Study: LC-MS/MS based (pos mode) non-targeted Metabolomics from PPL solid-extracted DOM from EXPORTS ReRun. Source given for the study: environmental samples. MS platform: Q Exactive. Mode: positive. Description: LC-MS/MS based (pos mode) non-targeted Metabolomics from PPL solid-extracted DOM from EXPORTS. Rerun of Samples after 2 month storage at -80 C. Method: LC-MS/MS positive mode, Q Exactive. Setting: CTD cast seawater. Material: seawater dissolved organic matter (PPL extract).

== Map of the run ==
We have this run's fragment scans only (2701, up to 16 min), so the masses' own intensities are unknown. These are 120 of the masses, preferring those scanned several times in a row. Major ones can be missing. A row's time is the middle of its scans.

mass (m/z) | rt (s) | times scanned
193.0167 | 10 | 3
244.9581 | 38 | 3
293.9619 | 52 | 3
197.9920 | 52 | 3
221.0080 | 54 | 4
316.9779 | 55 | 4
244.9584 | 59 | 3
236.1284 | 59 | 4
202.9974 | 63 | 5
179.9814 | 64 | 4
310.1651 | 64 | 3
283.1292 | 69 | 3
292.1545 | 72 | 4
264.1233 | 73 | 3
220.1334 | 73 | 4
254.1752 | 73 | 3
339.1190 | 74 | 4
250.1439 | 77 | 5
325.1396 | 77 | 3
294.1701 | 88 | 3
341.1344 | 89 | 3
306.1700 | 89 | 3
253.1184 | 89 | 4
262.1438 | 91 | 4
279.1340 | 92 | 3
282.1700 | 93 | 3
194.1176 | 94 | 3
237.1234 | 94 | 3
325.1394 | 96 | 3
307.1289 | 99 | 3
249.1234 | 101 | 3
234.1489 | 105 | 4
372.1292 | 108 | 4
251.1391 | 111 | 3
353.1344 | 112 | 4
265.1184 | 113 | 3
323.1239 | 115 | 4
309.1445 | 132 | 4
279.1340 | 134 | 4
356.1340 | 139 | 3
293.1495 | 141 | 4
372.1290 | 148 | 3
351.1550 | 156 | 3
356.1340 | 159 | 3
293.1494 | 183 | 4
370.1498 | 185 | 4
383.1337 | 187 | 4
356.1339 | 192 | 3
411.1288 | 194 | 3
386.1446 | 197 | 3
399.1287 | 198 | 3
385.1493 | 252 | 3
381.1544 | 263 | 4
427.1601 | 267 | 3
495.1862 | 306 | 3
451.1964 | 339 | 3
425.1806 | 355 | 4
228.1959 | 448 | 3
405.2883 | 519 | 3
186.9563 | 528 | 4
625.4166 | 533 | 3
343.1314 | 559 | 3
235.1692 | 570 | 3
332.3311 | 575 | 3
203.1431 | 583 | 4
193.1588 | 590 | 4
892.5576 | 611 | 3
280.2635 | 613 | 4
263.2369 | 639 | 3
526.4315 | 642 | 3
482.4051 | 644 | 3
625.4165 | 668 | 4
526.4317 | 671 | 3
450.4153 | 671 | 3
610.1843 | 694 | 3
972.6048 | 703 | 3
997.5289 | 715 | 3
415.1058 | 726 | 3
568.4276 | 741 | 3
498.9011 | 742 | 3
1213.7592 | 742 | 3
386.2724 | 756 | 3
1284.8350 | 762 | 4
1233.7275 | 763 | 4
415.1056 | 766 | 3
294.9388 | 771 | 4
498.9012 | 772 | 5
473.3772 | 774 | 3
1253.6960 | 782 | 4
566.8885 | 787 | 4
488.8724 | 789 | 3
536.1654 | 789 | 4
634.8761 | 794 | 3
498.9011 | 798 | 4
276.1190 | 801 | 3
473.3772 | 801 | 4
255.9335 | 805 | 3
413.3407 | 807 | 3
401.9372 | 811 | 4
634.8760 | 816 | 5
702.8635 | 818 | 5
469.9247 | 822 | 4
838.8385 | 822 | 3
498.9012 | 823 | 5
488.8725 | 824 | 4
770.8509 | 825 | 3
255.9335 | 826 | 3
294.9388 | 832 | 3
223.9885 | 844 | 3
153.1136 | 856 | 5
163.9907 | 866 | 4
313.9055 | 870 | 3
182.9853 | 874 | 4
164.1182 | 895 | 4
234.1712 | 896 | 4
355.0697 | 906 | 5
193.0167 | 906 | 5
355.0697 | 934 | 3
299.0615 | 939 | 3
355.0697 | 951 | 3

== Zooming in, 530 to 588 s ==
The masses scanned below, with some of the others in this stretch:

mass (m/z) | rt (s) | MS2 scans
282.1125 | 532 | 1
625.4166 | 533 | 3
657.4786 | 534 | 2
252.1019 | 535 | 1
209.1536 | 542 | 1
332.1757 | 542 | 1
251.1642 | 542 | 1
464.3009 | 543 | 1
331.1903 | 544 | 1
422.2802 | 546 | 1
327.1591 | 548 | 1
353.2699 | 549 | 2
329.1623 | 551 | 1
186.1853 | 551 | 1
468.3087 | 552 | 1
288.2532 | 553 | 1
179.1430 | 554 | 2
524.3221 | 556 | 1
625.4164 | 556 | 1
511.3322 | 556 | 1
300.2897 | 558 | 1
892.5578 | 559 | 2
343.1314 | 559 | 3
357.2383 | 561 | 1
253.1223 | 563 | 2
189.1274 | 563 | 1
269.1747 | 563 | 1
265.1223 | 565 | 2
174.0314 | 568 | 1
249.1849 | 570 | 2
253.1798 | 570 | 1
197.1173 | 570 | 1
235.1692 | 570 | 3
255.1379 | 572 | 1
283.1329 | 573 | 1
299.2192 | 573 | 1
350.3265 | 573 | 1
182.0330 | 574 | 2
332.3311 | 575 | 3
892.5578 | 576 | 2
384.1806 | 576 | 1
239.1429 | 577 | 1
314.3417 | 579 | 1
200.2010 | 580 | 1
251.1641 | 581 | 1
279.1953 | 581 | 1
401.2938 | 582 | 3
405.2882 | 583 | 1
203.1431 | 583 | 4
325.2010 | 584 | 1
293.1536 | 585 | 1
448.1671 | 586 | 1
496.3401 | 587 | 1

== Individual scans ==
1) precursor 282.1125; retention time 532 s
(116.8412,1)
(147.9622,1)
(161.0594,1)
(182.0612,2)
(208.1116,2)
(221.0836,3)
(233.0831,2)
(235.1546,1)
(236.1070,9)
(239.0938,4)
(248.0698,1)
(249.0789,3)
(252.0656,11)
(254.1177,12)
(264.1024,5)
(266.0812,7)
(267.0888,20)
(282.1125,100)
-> C17H16NO3+; most likely C17H15NO3 as [M+H]+. No structure assigned.
Peaks:
  m/z 161.0594 C10H9O2+
  m/z 182.0612 C12H8NO+
  m/z 221.0836 C15H11NO+•
  m/z 236.1070 C16H14NO+
  m/z 249.0789 C16H11NO2+•
  m/z 252.0656 C15H10NO3+
  m/z 254.1177 C16H16NO2+
  m/z 264.1024 C17H14NO2+
  m/z 266.0812 C16H12NO3+
  m/z 282.1125 C17H16NO3+ (precursor)

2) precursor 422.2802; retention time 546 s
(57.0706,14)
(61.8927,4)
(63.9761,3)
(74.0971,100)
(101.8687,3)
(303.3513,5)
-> Fragments with one fitting formula: 74.0971 C4H12N+. Formula candidates: C26H36N3O2+ 0.25.

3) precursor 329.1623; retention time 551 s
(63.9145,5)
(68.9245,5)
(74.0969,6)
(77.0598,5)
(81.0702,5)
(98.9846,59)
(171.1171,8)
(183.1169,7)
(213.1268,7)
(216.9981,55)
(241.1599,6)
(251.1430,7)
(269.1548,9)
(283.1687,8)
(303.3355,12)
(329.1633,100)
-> Ion formula C20H22N2NaO+; adduct and structure open. This ion alone may not settle the call.

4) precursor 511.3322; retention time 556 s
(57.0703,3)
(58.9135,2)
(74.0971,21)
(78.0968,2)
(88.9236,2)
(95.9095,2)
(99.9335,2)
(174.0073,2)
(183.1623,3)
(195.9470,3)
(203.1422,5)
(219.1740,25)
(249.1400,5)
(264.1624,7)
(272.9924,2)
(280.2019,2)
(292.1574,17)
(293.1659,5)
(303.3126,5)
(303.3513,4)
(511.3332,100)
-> Fragments with one fitting formula: 74.0971 C4H12N+, 57.0703 C4H9+.

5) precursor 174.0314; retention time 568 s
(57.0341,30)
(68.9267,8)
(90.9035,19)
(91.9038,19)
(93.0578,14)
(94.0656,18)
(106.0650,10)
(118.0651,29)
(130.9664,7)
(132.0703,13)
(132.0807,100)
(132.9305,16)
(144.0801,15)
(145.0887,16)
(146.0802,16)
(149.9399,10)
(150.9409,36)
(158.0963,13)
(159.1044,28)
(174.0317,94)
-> Precursor loses HPO3 to 94.0656. Fragments with one fitting formula: 106.0650 C7H8N+, 94.0656 C6H8N+, 57.0341 C3H5O+.

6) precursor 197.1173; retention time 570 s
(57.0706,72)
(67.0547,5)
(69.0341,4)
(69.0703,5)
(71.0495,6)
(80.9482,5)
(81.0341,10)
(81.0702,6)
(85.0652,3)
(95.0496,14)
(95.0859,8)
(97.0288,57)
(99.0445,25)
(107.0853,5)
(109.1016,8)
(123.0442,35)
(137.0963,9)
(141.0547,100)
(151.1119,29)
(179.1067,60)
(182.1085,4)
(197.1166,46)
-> C11H17O3+; most likely C11H16O3 as [M+H]+. No structure assigned.
Peaks:
  m/z 57.0706 C4H9+
  m/z 67.0547 C5H7+
  m/z 69.0703 C5H9+
  m/z 71.0495 C4H7O+
  m/z 81.0341 C5H5O+
  m/z 81.0702 C6H9+
  m/z 95.0496 C6H7O+
  m/z 95.0859 C7H11+
  m/z 97.0288 C5H5O2+
  m/z 99.0445 C5H7O2+
  m/z 107.0853 C8H11+
  m/z 109.1016 C8H13+
  m/z 123.0442 C7H7O2+
  m/z 137.0963 C9H13O+
  m/z 141.0547 C7H9O3+
  m/z 151.1119 C10H15O+
  m/z 179.1067 C11H15O2+
  m/z 197.1166 C11H17O3+ (precursor)

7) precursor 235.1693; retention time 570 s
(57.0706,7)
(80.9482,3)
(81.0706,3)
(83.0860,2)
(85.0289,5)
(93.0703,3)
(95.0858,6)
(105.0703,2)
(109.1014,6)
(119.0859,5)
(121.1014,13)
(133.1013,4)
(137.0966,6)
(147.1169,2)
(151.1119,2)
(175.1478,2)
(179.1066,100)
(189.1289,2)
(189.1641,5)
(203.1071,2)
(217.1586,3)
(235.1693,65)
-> C15H23O2+; most likely C15H22O2 as [M+H]+. No structure assigned.
Peaks:
  m/z 57.0706 C4H9+
  m/z 85.0289 C4H5O2+
  m/z 95.0858 C7H11+
  m/z 109.1014 C8H13+
  m/z 119.0859 C9H11+
  m/z 121.1014 C9H13+
  m/z 133.1013 C10H13+
  m/z 137.0966 C9H13O+
  m/z 179.1066 C11H15O2+
  m/z 189.1641 C14H21+
  m/z 235.1693 C15H23O2+ (precursor)
Possible structures for C15H22O2 [M+H]+ (probability):
  3,5-Ditert-butyl-4-hydroxybenzaldehyde, CC(C)(C)c1cc(C=O)cc(C(C)(C)C)c1O, p=0.12
  other, p=0.88

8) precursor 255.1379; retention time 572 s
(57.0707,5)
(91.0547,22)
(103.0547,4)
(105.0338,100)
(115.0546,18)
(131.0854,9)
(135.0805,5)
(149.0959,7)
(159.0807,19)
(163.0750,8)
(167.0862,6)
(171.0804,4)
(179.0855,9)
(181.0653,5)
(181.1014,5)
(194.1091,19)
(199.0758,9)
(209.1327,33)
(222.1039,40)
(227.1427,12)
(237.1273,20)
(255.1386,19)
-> C17H19O2+; most likely C17H18O2 as [M+H]+. No structure assigned.
Peaks:
  m/z 57.0707 C4H9+
  m/z 91.0547 C7H7+
  m/z 103.0547 C8H7+
  m/z 105.0338 C7H5O+
  m/z 115.0546 C9H7+
  m/z 131.0854 C10H11+
  m/z 135.0805 C9H11O+
  m/z 149.0959 C10H13O+
  m/z 159.0807 C11H11O+
  m/z 163.0750 C10H11O2+
  m/z 167.0862 C13H11+
  m/z 179.0855 C14H11+
  m/z 181.0653 C13H9O+
  m/z 181.1014 C14H13+
  m/z 194.1091 C15H14+•
  m/z 199.0758 C13H11O2+
  m/z 209.1327 C16H17+
  m/z 222.1039 C16H14O+•
  m/z 237.1273 C17H17O+
  m/z 255.1386 C17H19O2+ (precursor)

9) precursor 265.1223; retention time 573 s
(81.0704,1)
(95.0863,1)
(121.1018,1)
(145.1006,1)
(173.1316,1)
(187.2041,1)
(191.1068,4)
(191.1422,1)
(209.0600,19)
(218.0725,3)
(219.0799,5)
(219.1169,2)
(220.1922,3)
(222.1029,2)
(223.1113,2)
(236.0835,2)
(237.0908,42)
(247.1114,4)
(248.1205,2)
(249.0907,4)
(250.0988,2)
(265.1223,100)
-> C18H17O2+; most likely C18H16O2 as [M+H]+. No structure assigned.
Peaks:
  m/z 209.0600 C14H9O2+
  m/z 237.0908 C16H13O2+
  m/z 265.1223 C18H17O2+ (precursor)
Possible structures for C18H16O2 [M+H]+ (probability):
  1,2-diethylanthracene-9,10-dione, CCc1ccc2c(c1CC)C(=O)c1ccccc1C2=O, p=0.12
  1,3-diethylanthracene-9,10-dione, CCc1cc(CC)c2c(c1)C(=O)c1ccccc1C2=O, p=0.04
  2,3-diethylanthracene-9,10-dione, CCc1cc2c(cc1CC)C(=O)c1ccccc1C2=O, p=0.04
  other, p=0.80

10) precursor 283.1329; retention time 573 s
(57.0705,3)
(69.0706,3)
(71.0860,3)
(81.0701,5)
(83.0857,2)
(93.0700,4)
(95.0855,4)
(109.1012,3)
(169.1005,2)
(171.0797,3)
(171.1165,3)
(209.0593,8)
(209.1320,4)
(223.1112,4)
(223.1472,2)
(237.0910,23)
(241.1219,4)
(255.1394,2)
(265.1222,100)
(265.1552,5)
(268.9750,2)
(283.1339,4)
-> C18H19O3+; most likely C18H18O3 as [M+H]+. No structure assigned.
Peaks:
  m/z 81.0701 C6H9+
  m/z 95.0855 C7H11+
  m/z 237.0910 C16H13O2+
  m/z 265.1222 C18H17O2+
  m/z 283.1339 C18H19O3+ (precursor)

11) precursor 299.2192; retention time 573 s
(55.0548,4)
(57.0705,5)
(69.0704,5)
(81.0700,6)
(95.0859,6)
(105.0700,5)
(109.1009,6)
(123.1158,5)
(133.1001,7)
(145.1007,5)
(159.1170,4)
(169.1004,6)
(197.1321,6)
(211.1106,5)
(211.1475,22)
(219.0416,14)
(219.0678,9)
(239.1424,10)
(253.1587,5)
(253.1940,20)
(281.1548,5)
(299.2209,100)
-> Ion formula C15H32NaO4+; adduct and structure open. This ion alone may not settle the call.

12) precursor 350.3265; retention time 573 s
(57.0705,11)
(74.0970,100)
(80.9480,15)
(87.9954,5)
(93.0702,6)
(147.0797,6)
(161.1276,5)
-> Fragments with one fitting formula: 93.0702 C7H9+, 74.0970 C4H12N+, 57.0705 C4H9+.

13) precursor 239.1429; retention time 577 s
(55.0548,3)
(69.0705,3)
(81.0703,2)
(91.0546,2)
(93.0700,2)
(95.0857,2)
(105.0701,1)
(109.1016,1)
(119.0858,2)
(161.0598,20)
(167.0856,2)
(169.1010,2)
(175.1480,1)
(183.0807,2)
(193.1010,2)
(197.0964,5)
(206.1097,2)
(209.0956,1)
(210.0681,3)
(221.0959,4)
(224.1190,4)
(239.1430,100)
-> Tentative composition C17H19O+.

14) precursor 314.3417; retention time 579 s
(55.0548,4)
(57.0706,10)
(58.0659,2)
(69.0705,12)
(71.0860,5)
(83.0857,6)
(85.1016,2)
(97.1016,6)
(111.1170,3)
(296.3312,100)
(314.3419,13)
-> Tentatively the lipid SPB 20:0;O (C20H43NO, [M+H]+).
Peaks:
  m/z 55.0548 C4H7+
  m/z 57.0706 C4H9+
  m/z 69.0705 C5H9+
  m/z 71.0860 C5H11+
  m/z 83.0857 C6H11+
  m/z 97.1016 C7H13+
  m/z 296.3312 C20H42N+
  m/z 314.3419 C20H44NO+ (precursor)

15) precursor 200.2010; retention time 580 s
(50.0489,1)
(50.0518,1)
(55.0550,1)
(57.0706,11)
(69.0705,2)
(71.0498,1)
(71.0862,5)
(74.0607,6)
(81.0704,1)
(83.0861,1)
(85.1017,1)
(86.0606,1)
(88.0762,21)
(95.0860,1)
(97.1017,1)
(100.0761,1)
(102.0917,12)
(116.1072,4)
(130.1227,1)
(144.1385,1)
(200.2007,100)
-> Likely Dodecanamide, CCCCCCCCCCCC(N)=O or a close isomer (C12H25NO, [M+H]+). Likely class: Fatty Acyls.
Peaks:
  m/z 55.0550 C4H7+
  m/z 57.0706 C4H9+
  m/z 69.0705 C5H9+
  m/z 71.0498 C4H7O+
  m/z 71.0862 C5H11+
  m/z 74.0607 C3H8NO+
  m/z 83.0861 C6H11+
  m/z 85.1017 C6H13+
  m/z 88.0762 C4H10NO+
  m/z 100.0761 C5H10NO+
  m/z 102.0917 C5H12NO+
  m/z 116.1072 C6H14NO+
  m/z 130.1227 C7H16NO+
  m/z 200.2007 C12H26NO+ (precursor)

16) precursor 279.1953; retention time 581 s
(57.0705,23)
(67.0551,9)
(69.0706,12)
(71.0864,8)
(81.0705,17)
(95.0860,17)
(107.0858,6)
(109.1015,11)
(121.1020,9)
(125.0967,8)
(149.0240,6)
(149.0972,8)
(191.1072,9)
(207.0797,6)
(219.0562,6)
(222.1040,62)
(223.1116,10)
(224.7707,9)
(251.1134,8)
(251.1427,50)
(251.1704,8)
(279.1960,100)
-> Ion formula C17H27O3+; adduct and structure open.

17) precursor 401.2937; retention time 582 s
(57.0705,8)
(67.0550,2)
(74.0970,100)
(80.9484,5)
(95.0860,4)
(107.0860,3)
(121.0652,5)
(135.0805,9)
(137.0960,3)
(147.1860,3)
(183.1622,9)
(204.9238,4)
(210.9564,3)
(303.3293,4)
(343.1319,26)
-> Fragments with one fitting formula: 135.0805 C9H11O+, 74.0970 C4H12N+, 57.0705 C4H9+.

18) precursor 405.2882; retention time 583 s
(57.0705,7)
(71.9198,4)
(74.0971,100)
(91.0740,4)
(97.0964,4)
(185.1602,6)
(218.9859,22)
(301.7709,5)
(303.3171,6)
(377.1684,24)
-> Fragments with one fitting formula: 74.0971 C4H12N+, 57.0705 C4H9+.

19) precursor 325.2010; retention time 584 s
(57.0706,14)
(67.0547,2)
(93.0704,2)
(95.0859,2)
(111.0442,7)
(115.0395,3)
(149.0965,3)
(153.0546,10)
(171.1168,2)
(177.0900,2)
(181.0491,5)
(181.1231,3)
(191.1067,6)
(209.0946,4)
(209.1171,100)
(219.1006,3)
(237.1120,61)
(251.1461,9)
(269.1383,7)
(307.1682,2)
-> C18H29O5+; most likely C18H28O5 as [M+H]+. No structure assigned.
Peaks:
  m/z 57.0706 C4H9+
  m/z 111.0442 C6H7O2+
  m/z 153.0546 C8H9O3+
  m/z 181.0491 C9H9O4+
  m/z 191.1067 C12H15O2+
  m/z 209.1171 C12H17O3+
  m/z 237.1120 C13H17O4+
  m/z 269.1383 C14H21O5+

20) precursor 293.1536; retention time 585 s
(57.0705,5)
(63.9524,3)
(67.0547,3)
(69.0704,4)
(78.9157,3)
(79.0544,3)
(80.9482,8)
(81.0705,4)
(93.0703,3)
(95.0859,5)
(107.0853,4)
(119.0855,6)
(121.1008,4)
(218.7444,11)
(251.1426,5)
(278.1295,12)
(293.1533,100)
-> Tentative composition C20H21O2+. A better scan would help confirm this.
Peaks:
  m/z 57.0705 C4H9+
  m/z 67.0547 C5H7+
  m/z 69.0704 C5H9+
  m/z 79.0544 C6H7+
  m/z 81.0705 C6H9+
  m/z 93.0703 C7H9+
  m/z 95.0859 C7H11+
  m/z 107.0853 C8H11+
  m/z 119.0855 C9H11+
  m/z 121.1008 C9H13+
  m/z 293.1533 C20H21O2+ (precursor)

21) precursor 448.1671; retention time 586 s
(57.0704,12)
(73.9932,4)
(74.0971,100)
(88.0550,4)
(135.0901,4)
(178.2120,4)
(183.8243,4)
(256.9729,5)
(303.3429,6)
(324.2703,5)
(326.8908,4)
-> Fragments with one fitting formula: 74.0971 C4H12N+, 57.0704 C4H9+.

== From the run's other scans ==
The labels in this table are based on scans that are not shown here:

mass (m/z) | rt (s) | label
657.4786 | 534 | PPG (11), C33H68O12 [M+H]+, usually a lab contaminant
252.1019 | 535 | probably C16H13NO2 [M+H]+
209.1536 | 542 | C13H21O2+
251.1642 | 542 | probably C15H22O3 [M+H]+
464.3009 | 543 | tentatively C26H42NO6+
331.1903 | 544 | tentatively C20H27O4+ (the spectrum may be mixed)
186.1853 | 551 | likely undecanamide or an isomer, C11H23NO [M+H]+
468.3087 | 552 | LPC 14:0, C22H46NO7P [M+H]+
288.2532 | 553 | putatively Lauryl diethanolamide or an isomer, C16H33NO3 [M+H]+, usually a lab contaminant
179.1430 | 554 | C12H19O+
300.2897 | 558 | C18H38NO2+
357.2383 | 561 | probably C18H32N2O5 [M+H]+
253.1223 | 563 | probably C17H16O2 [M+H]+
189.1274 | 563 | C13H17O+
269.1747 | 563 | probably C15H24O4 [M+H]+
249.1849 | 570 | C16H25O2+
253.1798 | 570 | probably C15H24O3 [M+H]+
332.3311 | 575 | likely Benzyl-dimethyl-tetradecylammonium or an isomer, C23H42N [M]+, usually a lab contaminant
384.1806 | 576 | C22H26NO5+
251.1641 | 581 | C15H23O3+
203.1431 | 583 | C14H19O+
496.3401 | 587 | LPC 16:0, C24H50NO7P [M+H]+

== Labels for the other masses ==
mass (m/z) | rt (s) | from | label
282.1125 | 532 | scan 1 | probably C17H15NO3 [M+H]+
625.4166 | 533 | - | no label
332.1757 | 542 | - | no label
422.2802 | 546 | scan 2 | no label
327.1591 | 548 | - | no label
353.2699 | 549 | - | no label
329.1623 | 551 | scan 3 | probably C20H22N2NaO+
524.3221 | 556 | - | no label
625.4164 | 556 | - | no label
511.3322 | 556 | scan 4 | no label
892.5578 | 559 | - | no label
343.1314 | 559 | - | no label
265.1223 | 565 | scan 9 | probably C18H16O2 [M+H]+
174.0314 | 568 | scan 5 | no label
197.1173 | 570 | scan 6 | probably C11H16O3 [M+H]+
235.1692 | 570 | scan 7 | probably C15H22O2 [M+H]+
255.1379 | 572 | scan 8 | probably C17H18O2 [M+H]+
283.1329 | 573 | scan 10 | probably C18H18O3 [M+H]+
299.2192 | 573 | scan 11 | probably C15H32NaO4+
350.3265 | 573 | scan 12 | no label
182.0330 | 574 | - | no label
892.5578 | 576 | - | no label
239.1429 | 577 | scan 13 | tentatively C17H19O+
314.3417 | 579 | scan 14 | tentatively SPB 20:0;O, C20H43NO [M+H]+
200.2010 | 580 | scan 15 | likely Dodecanamide or an isomer, C12H25NO [M+H]+, usually a lab contaminant
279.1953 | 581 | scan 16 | probably C17H27O3+
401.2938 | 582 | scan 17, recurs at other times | no label (perhaps background, or a peak's tail)
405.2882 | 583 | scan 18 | no label
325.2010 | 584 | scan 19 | probably C18H28O5 [M+H]+
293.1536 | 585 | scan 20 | tentatively C20H21O2+
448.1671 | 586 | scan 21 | no label